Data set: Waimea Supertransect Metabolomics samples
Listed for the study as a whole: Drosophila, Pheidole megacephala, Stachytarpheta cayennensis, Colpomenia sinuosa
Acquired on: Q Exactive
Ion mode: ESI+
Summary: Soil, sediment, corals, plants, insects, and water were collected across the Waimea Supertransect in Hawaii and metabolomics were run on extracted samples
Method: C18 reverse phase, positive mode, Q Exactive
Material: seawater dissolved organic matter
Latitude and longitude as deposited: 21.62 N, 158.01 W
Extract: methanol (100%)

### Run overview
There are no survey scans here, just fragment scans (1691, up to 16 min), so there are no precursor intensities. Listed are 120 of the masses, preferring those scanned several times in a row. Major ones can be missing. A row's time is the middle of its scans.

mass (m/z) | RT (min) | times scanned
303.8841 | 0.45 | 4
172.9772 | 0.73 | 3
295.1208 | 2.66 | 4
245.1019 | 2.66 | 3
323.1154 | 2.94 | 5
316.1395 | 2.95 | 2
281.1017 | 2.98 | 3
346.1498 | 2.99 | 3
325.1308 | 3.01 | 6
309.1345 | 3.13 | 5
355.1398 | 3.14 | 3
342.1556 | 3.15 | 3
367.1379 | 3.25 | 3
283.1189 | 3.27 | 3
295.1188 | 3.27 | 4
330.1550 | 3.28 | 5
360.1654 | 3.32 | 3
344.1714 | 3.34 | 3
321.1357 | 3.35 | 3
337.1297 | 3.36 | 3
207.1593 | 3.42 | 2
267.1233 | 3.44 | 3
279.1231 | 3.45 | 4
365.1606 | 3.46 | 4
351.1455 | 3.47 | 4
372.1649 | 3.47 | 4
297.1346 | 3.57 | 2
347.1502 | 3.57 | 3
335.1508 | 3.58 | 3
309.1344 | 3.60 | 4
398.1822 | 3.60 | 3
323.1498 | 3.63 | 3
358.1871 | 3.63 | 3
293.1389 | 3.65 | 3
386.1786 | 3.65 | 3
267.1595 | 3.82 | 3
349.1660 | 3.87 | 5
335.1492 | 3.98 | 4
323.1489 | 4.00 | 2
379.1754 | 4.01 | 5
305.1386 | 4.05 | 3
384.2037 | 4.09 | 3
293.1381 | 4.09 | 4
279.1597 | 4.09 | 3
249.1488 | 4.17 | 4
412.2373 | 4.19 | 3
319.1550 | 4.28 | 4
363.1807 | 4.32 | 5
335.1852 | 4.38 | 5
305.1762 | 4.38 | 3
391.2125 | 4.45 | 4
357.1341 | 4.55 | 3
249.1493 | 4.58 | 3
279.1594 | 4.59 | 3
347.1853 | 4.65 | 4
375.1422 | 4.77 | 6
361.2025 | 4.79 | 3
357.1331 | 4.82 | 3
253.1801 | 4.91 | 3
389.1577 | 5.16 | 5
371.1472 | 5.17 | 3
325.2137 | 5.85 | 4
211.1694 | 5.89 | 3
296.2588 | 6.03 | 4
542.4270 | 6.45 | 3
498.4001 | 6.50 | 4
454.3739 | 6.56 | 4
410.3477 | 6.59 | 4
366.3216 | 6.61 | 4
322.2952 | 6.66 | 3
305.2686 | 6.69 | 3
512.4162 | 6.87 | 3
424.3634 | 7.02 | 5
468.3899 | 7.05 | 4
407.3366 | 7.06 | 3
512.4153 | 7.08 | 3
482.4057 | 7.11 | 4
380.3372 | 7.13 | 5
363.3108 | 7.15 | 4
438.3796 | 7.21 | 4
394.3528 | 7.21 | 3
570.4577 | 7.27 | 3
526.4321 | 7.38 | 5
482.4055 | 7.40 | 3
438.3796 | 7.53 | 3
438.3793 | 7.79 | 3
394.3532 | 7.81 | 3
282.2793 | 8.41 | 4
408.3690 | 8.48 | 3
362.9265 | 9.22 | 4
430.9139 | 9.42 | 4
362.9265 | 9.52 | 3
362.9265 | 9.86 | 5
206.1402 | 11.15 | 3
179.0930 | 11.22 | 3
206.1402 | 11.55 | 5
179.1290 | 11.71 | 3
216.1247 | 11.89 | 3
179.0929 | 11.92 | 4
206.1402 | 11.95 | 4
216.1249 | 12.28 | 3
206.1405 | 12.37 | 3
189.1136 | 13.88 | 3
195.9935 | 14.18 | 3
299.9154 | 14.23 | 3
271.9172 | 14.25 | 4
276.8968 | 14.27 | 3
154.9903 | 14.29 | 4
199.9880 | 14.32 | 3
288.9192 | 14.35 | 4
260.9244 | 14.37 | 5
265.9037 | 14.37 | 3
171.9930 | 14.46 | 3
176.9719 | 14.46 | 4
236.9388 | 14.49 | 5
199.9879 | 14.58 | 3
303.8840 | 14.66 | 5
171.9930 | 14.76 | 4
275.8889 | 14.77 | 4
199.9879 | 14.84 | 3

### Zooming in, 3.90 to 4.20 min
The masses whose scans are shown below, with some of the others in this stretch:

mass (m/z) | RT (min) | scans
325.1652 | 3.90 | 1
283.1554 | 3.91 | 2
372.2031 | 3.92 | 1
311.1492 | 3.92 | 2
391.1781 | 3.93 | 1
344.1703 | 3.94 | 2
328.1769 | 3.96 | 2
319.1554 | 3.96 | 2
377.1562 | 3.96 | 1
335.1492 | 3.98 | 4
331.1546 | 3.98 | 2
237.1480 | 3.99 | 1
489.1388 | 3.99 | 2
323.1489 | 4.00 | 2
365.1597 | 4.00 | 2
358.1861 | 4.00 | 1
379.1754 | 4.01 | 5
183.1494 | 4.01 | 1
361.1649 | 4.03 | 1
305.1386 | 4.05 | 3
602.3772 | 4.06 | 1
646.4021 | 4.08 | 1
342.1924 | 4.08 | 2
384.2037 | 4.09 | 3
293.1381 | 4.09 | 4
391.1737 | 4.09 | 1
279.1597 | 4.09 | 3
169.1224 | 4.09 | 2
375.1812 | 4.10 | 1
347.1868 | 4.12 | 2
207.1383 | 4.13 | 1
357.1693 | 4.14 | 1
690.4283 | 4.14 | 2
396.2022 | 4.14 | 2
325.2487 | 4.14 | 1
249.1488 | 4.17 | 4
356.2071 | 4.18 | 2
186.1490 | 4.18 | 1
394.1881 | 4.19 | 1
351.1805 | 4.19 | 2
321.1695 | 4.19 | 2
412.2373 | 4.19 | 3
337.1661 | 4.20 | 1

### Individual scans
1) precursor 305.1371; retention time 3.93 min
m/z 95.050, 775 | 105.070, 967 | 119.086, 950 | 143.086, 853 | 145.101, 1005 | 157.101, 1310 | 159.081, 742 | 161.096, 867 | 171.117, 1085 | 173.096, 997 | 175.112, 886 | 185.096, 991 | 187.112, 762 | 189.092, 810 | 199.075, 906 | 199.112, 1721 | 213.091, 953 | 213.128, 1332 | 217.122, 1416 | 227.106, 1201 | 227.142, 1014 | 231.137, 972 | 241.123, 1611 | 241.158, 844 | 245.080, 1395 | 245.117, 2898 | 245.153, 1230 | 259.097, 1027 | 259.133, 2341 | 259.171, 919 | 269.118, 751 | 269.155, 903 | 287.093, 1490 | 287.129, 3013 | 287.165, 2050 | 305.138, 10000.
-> Best ion formula, uncertain: C15H22NaO5+. This ion alone may not settle the call.
Peak assignments:
- 95.050: C6H7O+
- 105.070: C8H9+
- 119.086: C9H11+
- 143.086: C11H11+
- 145.101: C11H13+
- 157.101: C12H13+
- 159.081: C11H11O+
- 161.096: C11H13O+
- 171.117: C13H15+
- 173.096: C12H13O+
- 175.112: C12H15O+
- 185.096: C13H13O+
- 187.112: C13H15O+
- 189.092: C12H13O2+
- 199.075: C13H11O2+
- 199.112: C14H15O+
- 213.128: C15H17O+
- 217.122: C12H18NaO2+ (C3H4O3 lost)
- 227.106: C13H16NaO2+ (C2H6O3 lost)
- 227.142: C14H20NaO+ (CH2O4 lost)
- 231.137: C13H20NaO2+ (C2H2O3 lost)
- 245.080: C12H14NaO4+ (C3H8O lost)
- 245.117: C13H18NaO3+ (C2H4O2 lost)
- 305.138: C15H22NaO5+ precursor

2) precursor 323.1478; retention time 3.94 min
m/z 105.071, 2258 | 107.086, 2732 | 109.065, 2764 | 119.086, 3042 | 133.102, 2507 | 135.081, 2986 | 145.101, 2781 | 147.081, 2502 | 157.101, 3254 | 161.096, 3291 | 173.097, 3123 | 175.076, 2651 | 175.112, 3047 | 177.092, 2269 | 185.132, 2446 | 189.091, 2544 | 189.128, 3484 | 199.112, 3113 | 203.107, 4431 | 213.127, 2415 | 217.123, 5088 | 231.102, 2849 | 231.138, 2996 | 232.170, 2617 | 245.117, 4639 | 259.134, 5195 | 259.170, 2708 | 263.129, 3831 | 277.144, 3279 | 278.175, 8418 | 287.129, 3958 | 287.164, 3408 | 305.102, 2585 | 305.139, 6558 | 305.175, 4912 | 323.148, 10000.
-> Ion C17H23O6+, likely [M+H]+ of C17H22O6; structure open.
Peak assignments:
- 105.071: C8H9+
- 107.086: C8H11+
- 109.065: C7H9O+
- 119.086: C9H11+
- 133.102: C10H13+
- 135.081: C9H11O+
- 145.101: C11H13+
- 147.081: C10H11O+
- 157.101: C12H13+
- 161.096: C11H13O+
- 173.097: C12H13O+
- 175.076: C11H11O2+
- 175.112: C12H15O+
- 177.092: C11H13O2+
- 189.091: C12H13O2+
- 189.128: C13H17O+
- 199.112: C14H15O+
- 203.107: C13H15O2+
- 213.127: C15H17O+
- 217.123: C14H17O2+
- 231.102: C14H15O3+ (C3H8O3 lost)
- 231.138: C15H19O2+ (C2H4O4 lost)
- 245.117: C15H17O3+ (C2H6O3 lost)
- 259.134: C16H19O3+ (CH2O2 + H2O lost)
- 263.129: C15H19O4+ (C2H4O2 lost)
- 277.144: C16H21O4+ (CH2O2 lost)
- 287.129: C17H19O4+ (2 H2O lost)
- 305.139: C17H21O5+ (H2O lost)
- 323.148: C17H23O6+ precursor

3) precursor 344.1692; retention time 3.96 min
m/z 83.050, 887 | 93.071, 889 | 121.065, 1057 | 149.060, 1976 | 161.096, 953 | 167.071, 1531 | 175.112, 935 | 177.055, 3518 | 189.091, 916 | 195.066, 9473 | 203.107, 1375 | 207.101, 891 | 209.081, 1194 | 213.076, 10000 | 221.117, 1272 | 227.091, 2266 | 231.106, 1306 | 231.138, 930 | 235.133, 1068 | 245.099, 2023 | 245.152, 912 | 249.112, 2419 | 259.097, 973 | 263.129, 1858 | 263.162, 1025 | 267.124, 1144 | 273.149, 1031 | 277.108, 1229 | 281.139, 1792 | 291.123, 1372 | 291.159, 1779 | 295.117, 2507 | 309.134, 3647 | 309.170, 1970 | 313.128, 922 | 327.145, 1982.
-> Ion C16H26NO7+, likely [M+NH4]+ of C16H22O7; structure open.
Peak assignments:
- 83.050: C5H7O+
- 93.071: C7H9+
- 121.065: C8H9O+
- 149.060: C9H9O2+
- 161.096: C11H13O+
- 167.071: C9H11O3+
- 175.112: C12H15O+
- 177.055: C10H9O3+
- 189.091: C12H13O2+
- 195.066: C10H11O4+
- 203.107: C13H15O2+
- 209.081: C11H13O4+
- 213.076: C10H13O5+
- 221.117: C13H17O3+
- 231.138: C15H19O2+
- 235.133: C14H19O3+
- 249.112: C14H17O4+
- 259.097: C15H15O4+
- 263.129: C15H19O4+
- 267.124: C14H19O5+ (C2H7NO2 lost)
- 277.108: C15H17O5+
- 281.139: C15H21O5+ (CH5NO2 lost)
- 291.123: C16H19O5+ (2 H2O + NH3 lost)
- 295.117: C15H19O6+
- 309.134: C16H21O6+ (H2O + NH3 lost)
- 313.128: C15H21O7+ (CH5N lost)
- 327.145: C16H23O7+ (NH3 lost)

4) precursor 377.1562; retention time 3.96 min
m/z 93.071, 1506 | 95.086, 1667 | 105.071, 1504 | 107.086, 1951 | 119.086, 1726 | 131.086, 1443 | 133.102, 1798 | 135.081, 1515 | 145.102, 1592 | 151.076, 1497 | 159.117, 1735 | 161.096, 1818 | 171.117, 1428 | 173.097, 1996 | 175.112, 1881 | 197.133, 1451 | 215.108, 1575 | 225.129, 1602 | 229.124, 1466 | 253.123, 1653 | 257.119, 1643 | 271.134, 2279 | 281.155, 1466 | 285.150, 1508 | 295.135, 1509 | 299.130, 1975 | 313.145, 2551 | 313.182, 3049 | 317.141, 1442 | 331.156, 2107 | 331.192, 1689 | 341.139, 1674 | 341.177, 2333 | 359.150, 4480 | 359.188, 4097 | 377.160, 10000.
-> Best ion formula, uncertain: C18H26NaO7+. This ion alone may not settle the call.
Peak assignments:
- 93.071: C7H9+
- 95.086: C7H11+
- 105.071: C8H9+
- 107.086: C8H11+
- 119.086: C9H11+
- 131.086: C10H11+
- 133.102: C10H13+
- 135.081: C9H11O+
- 145.102: C11H13+
- 151.076: C9H11O2+
- 159.117: C12H15+
- 161.096: C11H13O+
- 171.117: C13H15+
- 173.097: C12H13O+
- 175.112: C12H15O+
- 197.133: C15H17+
- 215.108: C14H15O2+
- 225.129: C16H17O+
- 229.124: C15H17O2+
- 253.123: C17H17O2+
- 257.119: C16H17O3+
- 271.134: C17H19O3+
- 285.150: C18H21O3+
- 299.130: C18H19O4+
- 317.141: C18H21O5+
- 377.160: C18H26NaO7+ precursor

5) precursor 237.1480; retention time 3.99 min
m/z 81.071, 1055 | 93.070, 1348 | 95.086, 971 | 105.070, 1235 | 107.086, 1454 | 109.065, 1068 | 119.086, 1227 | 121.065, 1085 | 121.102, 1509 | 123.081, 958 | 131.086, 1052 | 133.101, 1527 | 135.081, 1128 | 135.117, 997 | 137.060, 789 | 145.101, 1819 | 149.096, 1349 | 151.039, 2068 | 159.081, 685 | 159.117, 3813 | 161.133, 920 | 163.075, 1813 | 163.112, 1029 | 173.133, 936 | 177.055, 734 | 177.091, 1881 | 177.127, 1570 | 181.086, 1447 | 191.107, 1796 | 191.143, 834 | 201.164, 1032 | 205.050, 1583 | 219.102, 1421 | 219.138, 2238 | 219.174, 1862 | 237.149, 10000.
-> Composition C14H21O3+; not identified further.
Peak assignments:
- 81.071: C6H9+
- 93.070: C7H9+
- 95.086: C7H11+
- 105.070: C8H9+
- 107.086: C8H11+
- 109.065: C7H9O+
- 119.086: C9H11+
- 121.065: C8H9O+
- 121.102: C9H13+
- 123.081: C8H11O+
- 131.086: C10H11+
- 133.101: C10H13+
- 135.081: C9H11O+
- 135.117: C10H15+
- 137.060: C8H9O2+
- 145.101: C11H13+ (C3H8O3 lost)
- 149.096: C10H13O+ (C4H8O2 lost)
- 151.039: C8H7O3+ (C6H14 lost)
- 159.081: C11H11O+
- 159.117: C12H15+ (C2H6O3 lost)
- 161.133: C12H17+ (C2H4O3 lost)
- 163.075: C10H11O2+ (C4H10O lost)
- 163.112: C11H15O+ (C3H6O2 lost)
- 173.133: C13H17+ (CH2O2 + H2O lost)
- 177.091: C11H13O2+ (C3H8O lost)
- 177.127: C12H17O+ (C2H4O2 lost)
- 181.086: C10H13O3+ (C4H8 lost)
- 191.107: C12H15O2+ (C2H6O lost)
- 191.143: C13H19O+ (CH2O2 lost)
- 219.138: C14H19O2+ (H2O lost)
- 237.149: C14H21O3+ precursor

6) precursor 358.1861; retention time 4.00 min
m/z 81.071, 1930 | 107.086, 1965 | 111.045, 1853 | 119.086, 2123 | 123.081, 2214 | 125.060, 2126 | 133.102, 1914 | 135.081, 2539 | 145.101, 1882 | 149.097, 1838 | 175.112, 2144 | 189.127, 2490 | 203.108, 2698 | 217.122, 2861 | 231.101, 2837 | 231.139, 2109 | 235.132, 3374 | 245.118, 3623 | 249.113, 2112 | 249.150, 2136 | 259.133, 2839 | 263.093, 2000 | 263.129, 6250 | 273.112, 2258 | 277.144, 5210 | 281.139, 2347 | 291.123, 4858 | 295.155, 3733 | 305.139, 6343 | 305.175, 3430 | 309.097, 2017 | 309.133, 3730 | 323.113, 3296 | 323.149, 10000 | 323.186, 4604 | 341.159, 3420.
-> Ion C17H28NO7+, likely [M+NH4]+ of C17H24O7; structure open.
Peak assignments:
- 81.071: C6H9+
- 107.086: C8H11+
- 111.045: C6H7O2+
- 119.086: C9H11+
- 123.081: C8H11O+
- 125.060: C7H9O2+
- 133.102: C10H13+
- 135.081: C9H11O+
- 145.101: C11H13+
- 149.097: C10H13O+
- 175.112: C12H15O+
- 189.127: C13H17O+
- 217.122: C14H17O2+
- 231.101: C14H15O3+
- 231.139: C15H19O2+
- 245.118: C15H17O3+
- 249.113: C14H17O4+
- 249.150: C15H21O3+
- 259.133: C16H19O3+
- 263.093: C14H15O5+
- 263.129: C15H19O4+
- 273.112: C16H17O4+
- 277.144: C16H21O4+
- 281.139: C15H21O5+ (C2H7NO2 lost)
- 291.123: C16H19O5+
- 295.155: C16H23O5+ (CH5NO2 lost)
- 305.139: C17H21O5+ (2 H2O + NH3 lost)
- 309.133: C16H21O6+
- 323.149: C17H23O6+ (H2O + NH3 lost)
- 341.159: C17H25O7+ (NH3 lost)
Ranked candidates for C17H24O7 [M+NH4]+:
- 0.13 COC(=O)CC1C(=O)OC2OC3(C)CCC4C(C)CCC1C24OO3
- 0.87 something else

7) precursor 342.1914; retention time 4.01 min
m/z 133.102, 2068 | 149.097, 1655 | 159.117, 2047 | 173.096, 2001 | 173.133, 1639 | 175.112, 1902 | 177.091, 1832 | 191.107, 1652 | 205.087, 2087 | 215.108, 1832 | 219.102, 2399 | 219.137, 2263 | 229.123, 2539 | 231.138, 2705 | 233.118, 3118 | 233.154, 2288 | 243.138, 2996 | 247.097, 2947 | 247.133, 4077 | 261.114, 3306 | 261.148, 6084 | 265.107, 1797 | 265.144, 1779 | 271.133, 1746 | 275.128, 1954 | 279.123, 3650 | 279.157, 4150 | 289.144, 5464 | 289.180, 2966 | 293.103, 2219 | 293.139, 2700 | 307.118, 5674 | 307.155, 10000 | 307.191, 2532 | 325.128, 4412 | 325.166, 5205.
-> Ion C17H28NO6+, likely [M+NH4]+ of C17H24O6; structure open.
Peak assignments:
- 133.102: C10H13+
- 149.097: C10H13O+
- 159.117: C12H15+
- 173.096: C12H13O+
- 173.133: C13H17+
- 175.112: C12H15O+
- 177.091: C11H13O2+
- 191.107: C12H15O2+
- 215.108: C14H15O2+
- 229.123: C15H17O2+
- 231.138: C15H19O2+
- 233.118: C14H17O3+
- 233.154: C15H21O2+
- 243.138: C16H19O2+
- 247.097: C14H15O4+
- 247.133: C15H19O3+
- 261.114: C15H17O4+
- 261.148: C16H21O3+
- 265.107: C14H17O5+
- 265.144: C15H21O4+ (C2H7NO2 lost)
- 271.133: C17H19O3+
- 275.128: C16H19O4+
- 279.123: C15H19O5+
- 289.144: C17H21O4+ (2 H2O + NH3 lost)
- 293.139: C16H21O5+
- 307.155: C17H23O5+ (H2O + NH3 lost)
- 325.166: C17H25O6+ (NH3 lost)

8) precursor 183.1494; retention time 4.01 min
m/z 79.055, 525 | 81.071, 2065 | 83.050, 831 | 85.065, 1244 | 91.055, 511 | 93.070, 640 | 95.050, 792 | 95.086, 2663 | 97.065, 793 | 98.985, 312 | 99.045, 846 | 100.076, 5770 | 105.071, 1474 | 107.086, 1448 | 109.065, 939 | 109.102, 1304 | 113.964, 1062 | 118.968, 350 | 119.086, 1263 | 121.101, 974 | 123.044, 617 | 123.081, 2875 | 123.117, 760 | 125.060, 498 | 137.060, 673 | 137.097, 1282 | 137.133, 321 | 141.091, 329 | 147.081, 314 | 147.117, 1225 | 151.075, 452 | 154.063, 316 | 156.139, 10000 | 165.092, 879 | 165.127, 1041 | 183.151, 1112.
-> Ion C10H19N2O+, likely [M+H]+ of C10H18N2O; structure open.
Peak assignments:
- 79.055: C6H7+
- 81.071: C6H9+
- 83.050: C5H7O+
- 85.065: C5H9O+ (C5H10N2 lost)
- 91.055: C7H7+
- 93.070: C7H9+ (C3H10N2O lost)
- 95.050: C6H7O+ (C4H12N2 lost)
- 95.086: C7H11+ (C3H8N2O lost)
- 97.065: C6H9O+ (C4H10N2 lost)
- 100.076: C5H10NO+ (C5H9N lost)
- 105.071: C8H9+
- 107.086: C8H11+ (C2H8N2O lost)
- 109.065: C7H9O+ (C3H10N2 lost)
- 109.102: C8H13+ (C2H6N2O lost)
- 119.086: C9H11+
- 121.101: C9H13+ (CH6N2O lost)
- 123.081: C8H11O+ (C2H8N2 lost)
- 123.117: C9H15+ (CH4N2O lost)
- 137.097: C9H13O+ (CH6N2 lost)
- 156.139: C9H18NO+ (HCN lost)
- 183.151: C10H19N2O+ precursor

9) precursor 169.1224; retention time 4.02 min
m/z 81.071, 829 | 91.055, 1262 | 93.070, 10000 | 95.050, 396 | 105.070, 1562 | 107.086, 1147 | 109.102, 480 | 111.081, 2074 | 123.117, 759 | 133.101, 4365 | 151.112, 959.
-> Ion C10H17O2+, likely [M+H]+ of C10H16O2; structure open.
Peak assignments:
- 81.071: C6H9+ (C4H8O2 lost)
- 91.055: C7H7+
- 93.070: C7H9+ (C3H8O2 lost)
- 105.070: C8H9+
- 107.086: C8H11+ (C2H6O2 lost)
- 109.102: C8H13+ (C2H4O2 lost)
- 111.081: C7H11O+ (C3H6O lost)
- 123.117: C9H15+ (CH2O2 lost)
- 133.101: C10H13+ (2 H2O lost)
- 151.112: C10H15O+ (H2O lost)

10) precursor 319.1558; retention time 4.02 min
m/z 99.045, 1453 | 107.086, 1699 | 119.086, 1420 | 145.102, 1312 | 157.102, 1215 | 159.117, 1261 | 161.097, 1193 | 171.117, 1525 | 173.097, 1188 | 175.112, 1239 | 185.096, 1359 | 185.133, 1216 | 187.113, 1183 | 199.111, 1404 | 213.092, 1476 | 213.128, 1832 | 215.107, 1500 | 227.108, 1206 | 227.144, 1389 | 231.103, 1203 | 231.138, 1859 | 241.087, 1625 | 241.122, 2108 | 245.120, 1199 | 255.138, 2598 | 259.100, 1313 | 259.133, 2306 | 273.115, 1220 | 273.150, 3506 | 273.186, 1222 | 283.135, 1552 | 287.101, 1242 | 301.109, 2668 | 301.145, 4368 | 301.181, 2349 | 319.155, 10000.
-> Composition C18H23O5+; not identified further.
Peak assignments:
- 99.045: C5H7O2+
- 107.086: C8H11+
- 119.086: C9H11+
- 145.102: C11H13+
- 157.102: C12H13+
- 159.117: C12H15+
- 161.097: C11H13O+
- 171.117: C13H15+
- 173.097: C12H13O+
- 175.112: C12H15O+
- 185.096: C13H13O+
- 185.133: C14H17+
- 187.113: C13H15O+
- 213.092: C14H13O2+
- 213.128: C15H17O+
- 215.107: C14H15O2+
- 227.108: C15H15O2+ (C3H8O3 lost)
- 227.144: C16H19O+ (C2H4O4 lost)
- 231.103: C14H15O3+ (C4H8O2 lost)
- 231.138: C15H19O2+ (C3H4O3 lost)
- 241.087: C15H13O3+
- 241.122: C16H17O2+ (C2H6O3 lost)
- 255.138: C17H19O2+ (CH2O2 + H2O lost)
- 273.150: C17H21O3+ (CH2O2 lost)
- 283.135: C18H19O3+ (2 H2O lost)
- 301.145: C18H21O4+ (H2O lost)
- 319.155: C18H23O5+ precursor

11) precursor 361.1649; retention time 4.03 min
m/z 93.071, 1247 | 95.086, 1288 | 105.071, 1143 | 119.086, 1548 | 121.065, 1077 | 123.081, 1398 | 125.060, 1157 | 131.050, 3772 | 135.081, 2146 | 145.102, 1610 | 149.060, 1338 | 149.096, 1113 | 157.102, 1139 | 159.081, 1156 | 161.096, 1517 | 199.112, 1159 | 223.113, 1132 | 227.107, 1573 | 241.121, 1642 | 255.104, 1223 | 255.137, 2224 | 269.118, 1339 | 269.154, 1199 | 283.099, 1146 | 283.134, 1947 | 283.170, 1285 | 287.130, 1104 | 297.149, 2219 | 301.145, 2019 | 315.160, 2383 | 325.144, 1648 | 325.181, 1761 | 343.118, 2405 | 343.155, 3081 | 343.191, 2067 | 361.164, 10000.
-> Ion C20H25O6+, likely [M+H]+ of C20H24O6; structure open.
Peak assignments:
- 93.071: C7H9+
- 95.086: C7H11+
- 105.071: C8H9+
- 119.086: C9H11+
- 121.065: C8H9O+
- 123.081: C8H11O+
- 125.060: C7H9O2+
- 131.050: C9H7O+
- 135.081: C9H11O+
- 145.102: C11H13+
- 149.060: C9H9O2+
- 149.096: C10H13O+
- 157.102: C12H13+
- 159.081: C11H11O+
- 161.096: C11H13O+
- 199.112: C14H15O+
- 223.113: C16H15O+
- 227.107: C15H15O2+
- 255.104: C16H15O3+
- 269.118: C17H17O3+ (C3H8O3 lost)
- 269.154: C18H21O2+ (C2H4O4 lost)
- 283.099: C17H15O4+
- 283.134: C18H19O3+ (C2H6O3 lost)
- 283.170: C19H23O2+ (CH2O4 lost)
- 287.130: C17H19O4+ (C3H6O2 lost)
- 297.149: C19H21O3+ (CH2O2 + H2O lost)
- 301.145: C18H21O4+ (C2H4O2 lost)
- 315.160: C19H23O4+ (CH2O2 lost)
- 325.144: C20H21O4+ (2 H2O lost)
- 343.155: C20H23O5+ (H2O lost)
- 361.164: C20H25O6+ precursor

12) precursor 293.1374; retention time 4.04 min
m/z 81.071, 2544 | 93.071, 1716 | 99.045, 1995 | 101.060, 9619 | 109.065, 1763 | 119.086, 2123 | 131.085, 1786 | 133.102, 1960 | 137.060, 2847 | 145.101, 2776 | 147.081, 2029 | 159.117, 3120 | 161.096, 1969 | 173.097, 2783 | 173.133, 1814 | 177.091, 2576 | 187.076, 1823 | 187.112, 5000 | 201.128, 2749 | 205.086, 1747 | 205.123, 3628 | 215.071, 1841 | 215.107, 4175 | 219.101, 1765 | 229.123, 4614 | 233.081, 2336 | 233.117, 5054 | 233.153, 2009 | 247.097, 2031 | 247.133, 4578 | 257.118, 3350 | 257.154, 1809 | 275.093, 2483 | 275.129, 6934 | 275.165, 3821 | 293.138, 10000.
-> Composition C16H21O5+; not identified further.
Peak assignments:
- 81.071: C6H9+
- 93.071: C7H9+
- 99.045: C5H7O2+
- 101.060: C5H9O2+
- 109.065: C7H9O+
- 119.086: C9H11+
- 131.085: C10H11+
- 133.102: C10H13+
- 137.060: C8H9O2+
- 145.101: C11H13+
- 147.081: C10H11O+
- 159.117: C12H15+
- 161.096: C11H13O+
- 173.097: C12H13O+
- 173.133: C13H17+
- 177.091: C11H13O2+
- 187.076: C12H11O2+
- 187.112: C13H15O+
- 201.128: C14H17O+ (C2H4O4 lost)
- 205.086: C12H13O3+ (C4H8O2 lost)
- 205.123: C13H17O2+ (C3H4O3 lost)
- 215.071: C13H11O3+
- 215.107: C14H15O2+ (C2H6O3 lost)
- 219.101: C13H15O3+ (C3H6O2 lost)
- 229.123: C15H17O2+ (CH2O2 + H2O lost)
- 233.081: C13H13O4+ (C3H8O lost)
- 233.117: C14H17O3+ (C2H4O2 lost)
- 247.097: C14H15O4+ (C2H6O lost)
- 247.133: C15H19O3+ (CH2O2 lost)
- 257.118: C16H17O3+ (2 H2O lost)
- 275.129: C16H19O4+ (H2O lost)
- 293.138: C16H21O5+ precursor

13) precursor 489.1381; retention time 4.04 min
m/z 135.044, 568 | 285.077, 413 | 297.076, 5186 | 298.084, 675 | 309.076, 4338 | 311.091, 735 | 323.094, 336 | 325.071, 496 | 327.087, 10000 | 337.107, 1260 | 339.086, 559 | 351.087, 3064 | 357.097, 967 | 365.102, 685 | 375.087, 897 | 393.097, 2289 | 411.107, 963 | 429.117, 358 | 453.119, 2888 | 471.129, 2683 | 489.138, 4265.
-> Ion C24H25O11+, likely [M+H]+ of C24H24O11; structure open.
Peak assignments:
- 135.044: C8H7O2+
- 285.077: C16H13O5+
- 297.076: C17H13O5+
- 309.076: C18H13O5+
- 311.091: C18H15O5+
- 325.071: C18H13O6+
- 327.087: C18H15O6+
- 337.107: C20H17O5+
- 339.086: C19H15O6+
- 351.087: C20H15O6+
- 357.097: C19H17O7+
- 365.102: C21H17O6+
- 375.087: C22H15O6+
- 393.097: C22H17O7+
- 453.119: C24H21O9+ (2 H2O lost)
- 471.129: C24H23O10+ (H2O lost)
- 489.138: C24H25O11+ precursor
Ranked candidates for C24H24O11 [M+H]+:
- 0.13 COc1ccc(-c2cc(=O)c3c(O)cc(O)c(C4OC(COC(C)=O)C(O)C(O)C4O)c3o2)cc1 (in silico)
- 0.87 something else

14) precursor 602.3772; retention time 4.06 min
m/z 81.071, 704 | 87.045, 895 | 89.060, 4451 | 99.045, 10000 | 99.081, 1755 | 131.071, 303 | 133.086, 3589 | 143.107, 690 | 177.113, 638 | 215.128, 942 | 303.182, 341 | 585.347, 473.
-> Ion C27H56NO13+, likely [M+NH4]+ of C27H52O13; structure open.
Peak assignments:
- 81.071: C6H9+
- 87.045: C4H7O2+
- 89.060: C4H9O2+
- 99.045: C5H7O2+
- 99.081: C6H11O+
- 133.086: C6H13O3+
- 143.107: C8H15O2+
- 177.113: C8H17O4+
- 215.128: C11H19O4+

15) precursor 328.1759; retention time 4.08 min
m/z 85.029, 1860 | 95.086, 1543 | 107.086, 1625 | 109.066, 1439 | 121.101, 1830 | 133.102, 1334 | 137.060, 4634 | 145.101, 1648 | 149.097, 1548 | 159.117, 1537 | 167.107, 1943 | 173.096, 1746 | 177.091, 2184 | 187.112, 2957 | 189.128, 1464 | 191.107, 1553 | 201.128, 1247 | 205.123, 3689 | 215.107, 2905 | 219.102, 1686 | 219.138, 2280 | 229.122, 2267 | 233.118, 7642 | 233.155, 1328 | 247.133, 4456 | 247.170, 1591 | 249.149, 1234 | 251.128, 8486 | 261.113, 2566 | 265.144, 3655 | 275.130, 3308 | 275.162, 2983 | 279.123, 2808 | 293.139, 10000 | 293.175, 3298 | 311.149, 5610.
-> Ion C16H26NO6+, likely [M+NH4]+ of C16H22O6; structure open.
Peak assignments:
- 85.029: C4H5O2+
- 95.086: C7H11+
- 107.086: C8H11+
- 109.066: C7H9O+
- 121.101: C9H13+
- 133.102: C10H13+
- 137.060: C8H9O2+
- 145.101: C11H13+
- 149.097: C10H13O+
- 159.117: C12H15+
- 167.107: C10H15O2+
- 173.096: C12H13O+
- 177.091: C11H13O2+
- 187.112: C13H15O+
- 189.128: C13H17O+
- 191.107: C12H15O2+
- 201.128: C14H17O+
- 205.123: C13H17O2+
- 215.107: C14H15O2+
- 219.102: C13H15O3+
- 219.138: C14H19O2+
- 229.122: C15H17O2+
- 233.118: C14H17O3+
- 233.155: C15H21O2+ (CH5NO4 lost)
- 247.133: C15H19O3+
- 249.149: C15H21O3+ (CH5NO3 lost)
- 251.128: C14H19O4+ (C2H7NO2 lost)
- 261.113: C15H17O4+
- 265.144: C15H21O4+ (CH5NO2 lost)
- 275.130: C16H19O4+ (2 H2O + NH3 lost)
- 279.123: C15H19O5+
- 293.139: C16H21O5+ (H2O + NH3 lost)
- 311.149: C16H23O6+ (NH3 lost)

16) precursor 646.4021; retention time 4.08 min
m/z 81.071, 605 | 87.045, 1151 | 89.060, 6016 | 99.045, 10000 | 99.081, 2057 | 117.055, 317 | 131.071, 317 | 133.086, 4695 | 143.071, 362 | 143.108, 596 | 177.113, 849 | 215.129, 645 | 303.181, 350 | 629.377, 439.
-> Ion C29H60NO14+, likely [M+NH4]+ of C29H56O14; structure open. Class: Carboxylic acids and derivatives.
Peak assignments:
- 81.071: C6H9+
- 87.045: C4H7O2+
- 89.060: C4H9O2+
- 99.045: C5H7O2+
- 99.081: C6H11O+
- 133.086: C6H13O3+
- 143.108: C8H15O2+
- 177.113: C8H17O4+
- 215.129: C11H19O4+
- 629.377: C29H57O14+ (NH3 lost)
Ranked candidates for C29H56O14 [M+NH4]+:
- 0.21 C#CCOCCOCCOCCOCCOCCOCCOCCOCCOCCOCCOCCOCCOCCO
- 0.79 something else

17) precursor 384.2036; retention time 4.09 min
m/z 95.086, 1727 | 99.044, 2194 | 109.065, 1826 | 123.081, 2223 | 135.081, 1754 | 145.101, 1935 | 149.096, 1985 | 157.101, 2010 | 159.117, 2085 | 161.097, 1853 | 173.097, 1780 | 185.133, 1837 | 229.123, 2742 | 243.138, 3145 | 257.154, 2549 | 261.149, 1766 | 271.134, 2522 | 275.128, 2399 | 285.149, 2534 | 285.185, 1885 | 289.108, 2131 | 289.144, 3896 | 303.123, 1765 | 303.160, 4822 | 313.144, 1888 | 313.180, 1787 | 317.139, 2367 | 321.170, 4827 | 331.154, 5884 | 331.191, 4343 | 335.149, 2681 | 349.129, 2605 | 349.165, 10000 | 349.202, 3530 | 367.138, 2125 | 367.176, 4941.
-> Ion C19H30NO7+, likely [M+NH4]+ of C19H26O7; structure open.
Peak assignments:
- 95.086: C7H11+
- 99.044: C5H7O2+
- 109.065: C7H9O+
- 123.081: C8H11O+
- 135.081: C9H11O+
- 145.101: C11H13+
- 149.096: C10H13O+
- 157.101: C12H13+
- 159.117: C12H15+
- 161.097: C11H13O+
- 173.097: C12H13O+
- 185.133: C14H17+
- 257.154: C17H21O2+
- 261.149: C16H21O3+
- 271.134: C17H19O3+
- 275.128: C16H19O4+
- 285.149: C18H21O3+
- 289.108: C16H17O5+
- 289.144: C17H21O4+
- 303.123: C17H19O5+
- 303.160: C18H23O4+
- 313.144: C19H21O4+
- 317.139: C18H21O5+
- 321.170: C18H25O5+ (CH5NO2 lost)
- 331.154: C19H23O5+ (2 H2O + NH3 lost)
- 335.149: C18H23O6+
- 349.165: C19H25O6+ (H2O + NH3 lost)
- 367.176: C19H27O7+ (NH3 lost)

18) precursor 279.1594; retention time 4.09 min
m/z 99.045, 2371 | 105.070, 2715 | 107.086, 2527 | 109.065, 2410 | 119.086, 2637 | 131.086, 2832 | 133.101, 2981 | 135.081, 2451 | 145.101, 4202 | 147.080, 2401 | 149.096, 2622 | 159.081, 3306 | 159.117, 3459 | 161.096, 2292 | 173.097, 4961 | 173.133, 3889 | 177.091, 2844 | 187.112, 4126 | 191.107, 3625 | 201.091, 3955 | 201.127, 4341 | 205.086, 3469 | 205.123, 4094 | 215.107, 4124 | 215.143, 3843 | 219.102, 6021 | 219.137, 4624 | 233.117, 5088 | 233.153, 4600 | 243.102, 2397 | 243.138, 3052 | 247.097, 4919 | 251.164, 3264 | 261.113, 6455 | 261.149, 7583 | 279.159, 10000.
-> Composition C16H23O4+; not identified further.
Peak assignments:
- 99.045: C5H7O2+
- 105.070: C8H9+
- 107.086: C8H11+
- 109.065: C7H9O+
- 119.086: C9H11+
- 131.086: C10H11+
- 133.101: C10H13+
- 135.081: C9H11O+
- 145.101: C11H13+
- 147.080: C10H11O+
- 149.096: C10H13O+
- 159.081: C11H11O+
- 159.117: C12H15+
- 161.096: C11H13O+
- 173.097: C12H13O+
- 173.133: C13H17+
- 177.091: C11H13O2+
- 187.112: C13H15O+ (C3H8O3 lost)
- 191.107: C12H15O2+ (C4H8O2 lost)
- 201.091: C13H13O2+
- 201.127: C14H17O+ (C2H6O3 lost)
- 205.086: C12H13O3+ (C4H10O lost)
- 205.123: C13H17O2+ (C3H6O2 lost)
- 215.107: C14H15O2+
- 215.143: C15H19O+ (CH2O2 + H2O lost)
- 219.102: C13H15O3+ (C3H8O lost)
- 233.117: C14H17O3+ (C2H6O lost)
- 243.138: C16H19O2+ (2 H2O lost)
- 251.164: C15H23O3+ (CO lost)
- 261.149: C16H21O3+ (H2O lost)
- 279.159: C16H23O4+ precursor

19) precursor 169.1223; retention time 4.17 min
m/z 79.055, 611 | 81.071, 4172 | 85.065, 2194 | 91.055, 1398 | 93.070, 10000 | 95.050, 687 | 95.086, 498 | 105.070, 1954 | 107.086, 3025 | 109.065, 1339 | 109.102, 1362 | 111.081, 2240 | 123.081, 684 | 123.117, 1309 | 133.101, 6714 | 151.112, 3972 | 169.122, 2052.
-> Composition C10H17O2+; not identified further.
Peak assignments:
- 79.055: C6H7+ (C4H10O2 lost)
- 81.071: C6H9+ (C4H8O2 lost)
- 85.065: C5H9O+ (C5H8O lost)
- 91.055: C7H7+
- 93.070: C7H9+ (C3H8O2 lost)
- 95.050: C6H7O+ (C4H10O lost)
- 95.086: C7H11+ (C3H6O2 lost)
- 105.070: C8H9+
- 107.086: C8H11+ (C2H6O2 lost)
- 109.065: C7H9O+ (C3H8O lost)
- 109.102: C8H13+ (C2H4O2 lost)
- 111.081: C7H11O+ (C3H6O lost)
- 123.081: C8H11O+ (C2H6O lost)
- 123.117: C9H15+ (CH2O2 lost)
- 133.101: C10H13+ (2 H2O lost)
- 151.112: C10H15O+ (H2O lost)
- 169.122: C10H17O2+ precursor

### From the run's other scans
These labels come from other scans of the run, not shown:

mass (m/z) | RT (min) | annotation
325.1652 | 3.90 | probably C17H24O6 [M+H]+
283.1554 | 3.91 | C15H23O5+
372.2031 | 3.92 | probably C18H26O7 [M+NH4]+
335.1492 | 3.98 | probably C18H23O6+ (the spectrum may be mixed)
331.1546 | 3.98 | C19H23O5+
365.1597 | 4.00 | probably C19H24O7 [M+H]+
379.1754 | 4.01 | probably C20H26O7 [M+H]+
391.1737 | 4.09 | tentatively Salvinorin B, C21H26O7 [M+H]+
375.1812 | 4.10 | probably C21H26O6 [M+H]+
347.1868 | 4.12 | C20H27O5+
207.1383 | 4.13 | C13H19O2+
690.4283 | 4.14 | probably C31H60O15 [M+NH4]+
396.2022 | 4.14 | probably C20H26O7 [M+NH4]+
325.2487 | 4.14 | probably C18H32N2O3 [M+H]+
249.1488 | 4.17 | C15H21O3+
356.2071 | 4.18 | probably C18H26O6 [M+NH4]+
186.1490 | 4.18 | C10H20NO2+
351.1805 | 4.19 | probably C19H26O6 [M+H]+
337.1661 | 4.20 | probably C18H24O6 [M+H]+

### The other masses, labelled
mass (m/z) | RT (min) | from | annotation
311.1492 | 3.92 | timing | probably [M+H]+ of the molecule that gives 328.1769 (C16H22O6)
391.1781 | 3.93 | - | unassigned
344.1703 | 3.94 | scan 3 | probably C16H22O7 [M+NH4]+
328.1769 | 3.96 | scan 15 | probably C16H22O6 [M+NH4]+
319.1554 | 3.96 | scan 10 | C18H23O5+
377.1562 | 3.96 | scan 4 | tentatively C18H26NaO7+
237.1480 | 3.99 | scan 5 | C14H21O3+
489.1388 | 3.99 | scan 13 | probably C24H24O11 [M+H]+
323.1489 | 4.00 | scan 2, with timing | probably [M+H-H2O]+ of the molecule that gives 358.1861 (C17H24O7)
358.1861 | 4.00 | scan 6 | probably C17H24O7 [M+NH4]+
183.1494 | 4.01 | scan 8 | probably C10H18N2O [M+H]+
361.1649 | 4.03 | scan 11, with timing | probably [M+H-H2O]+ of the molecule that gives 379.1754 (C20H26O7)
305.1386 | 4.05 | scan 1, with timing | tentatively C15H22NaO5+, though it may just be [M+H-H2O]+ of the molecule that gives 323.1489 (C17H22O6)
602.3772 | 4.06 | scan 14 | probably C27H52O13 [M+NH4]+
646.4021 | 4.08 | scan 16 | probably C29H56O14 [M+NH4]+
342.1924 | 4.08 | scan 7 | probably C17H24O6 [M+NH4]+
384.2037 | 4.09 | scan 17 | probably C19H26O7 [M+NH4]+
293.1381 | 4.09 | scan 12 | C16H21O5+
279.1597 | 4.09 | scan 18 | C16H23O4+
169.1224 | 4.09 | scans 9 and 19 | probably C10H16O2 [M+H]+
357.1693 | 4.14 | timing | probably [M+H-H2O]+ of the molecule that gives 375.1812 (C21H26O6)
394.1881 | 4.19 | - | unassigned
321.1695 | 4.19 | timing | probably [M+H-H2O]+ of the molecule that gives 356.2071 (C18H26O6)
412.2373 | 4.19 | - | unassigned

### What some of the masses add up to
- At 3.96 min, 2 masses probably come from one molecule, C16H22O6: 328.1769 [M+NH4]+ and 311.1492 [M+H]+.
- At 4.00 min, 2 masses probably come from one molecule, C17H24O7: 358.1861 [M+NH4]+ and 323.1489 [M+H-H2O]+.
- At 4.01 min, 2 masses probably come from one molecule, C20H26O7: 379.1754 [M+H]+ and 361.1649 [M+H-H2O]+.
- At 4.10 min, 2 masses probably come from one molecule, C21H26O6: 375.1812 [M+H]+ and 357.1693 [M+H-H2O]+.
- At 4.18 min, 2 masses probably come from one molecule, C18H26O6: 356.2071 [M+NH4]+ and 321.1695 [M+H-H2O]+.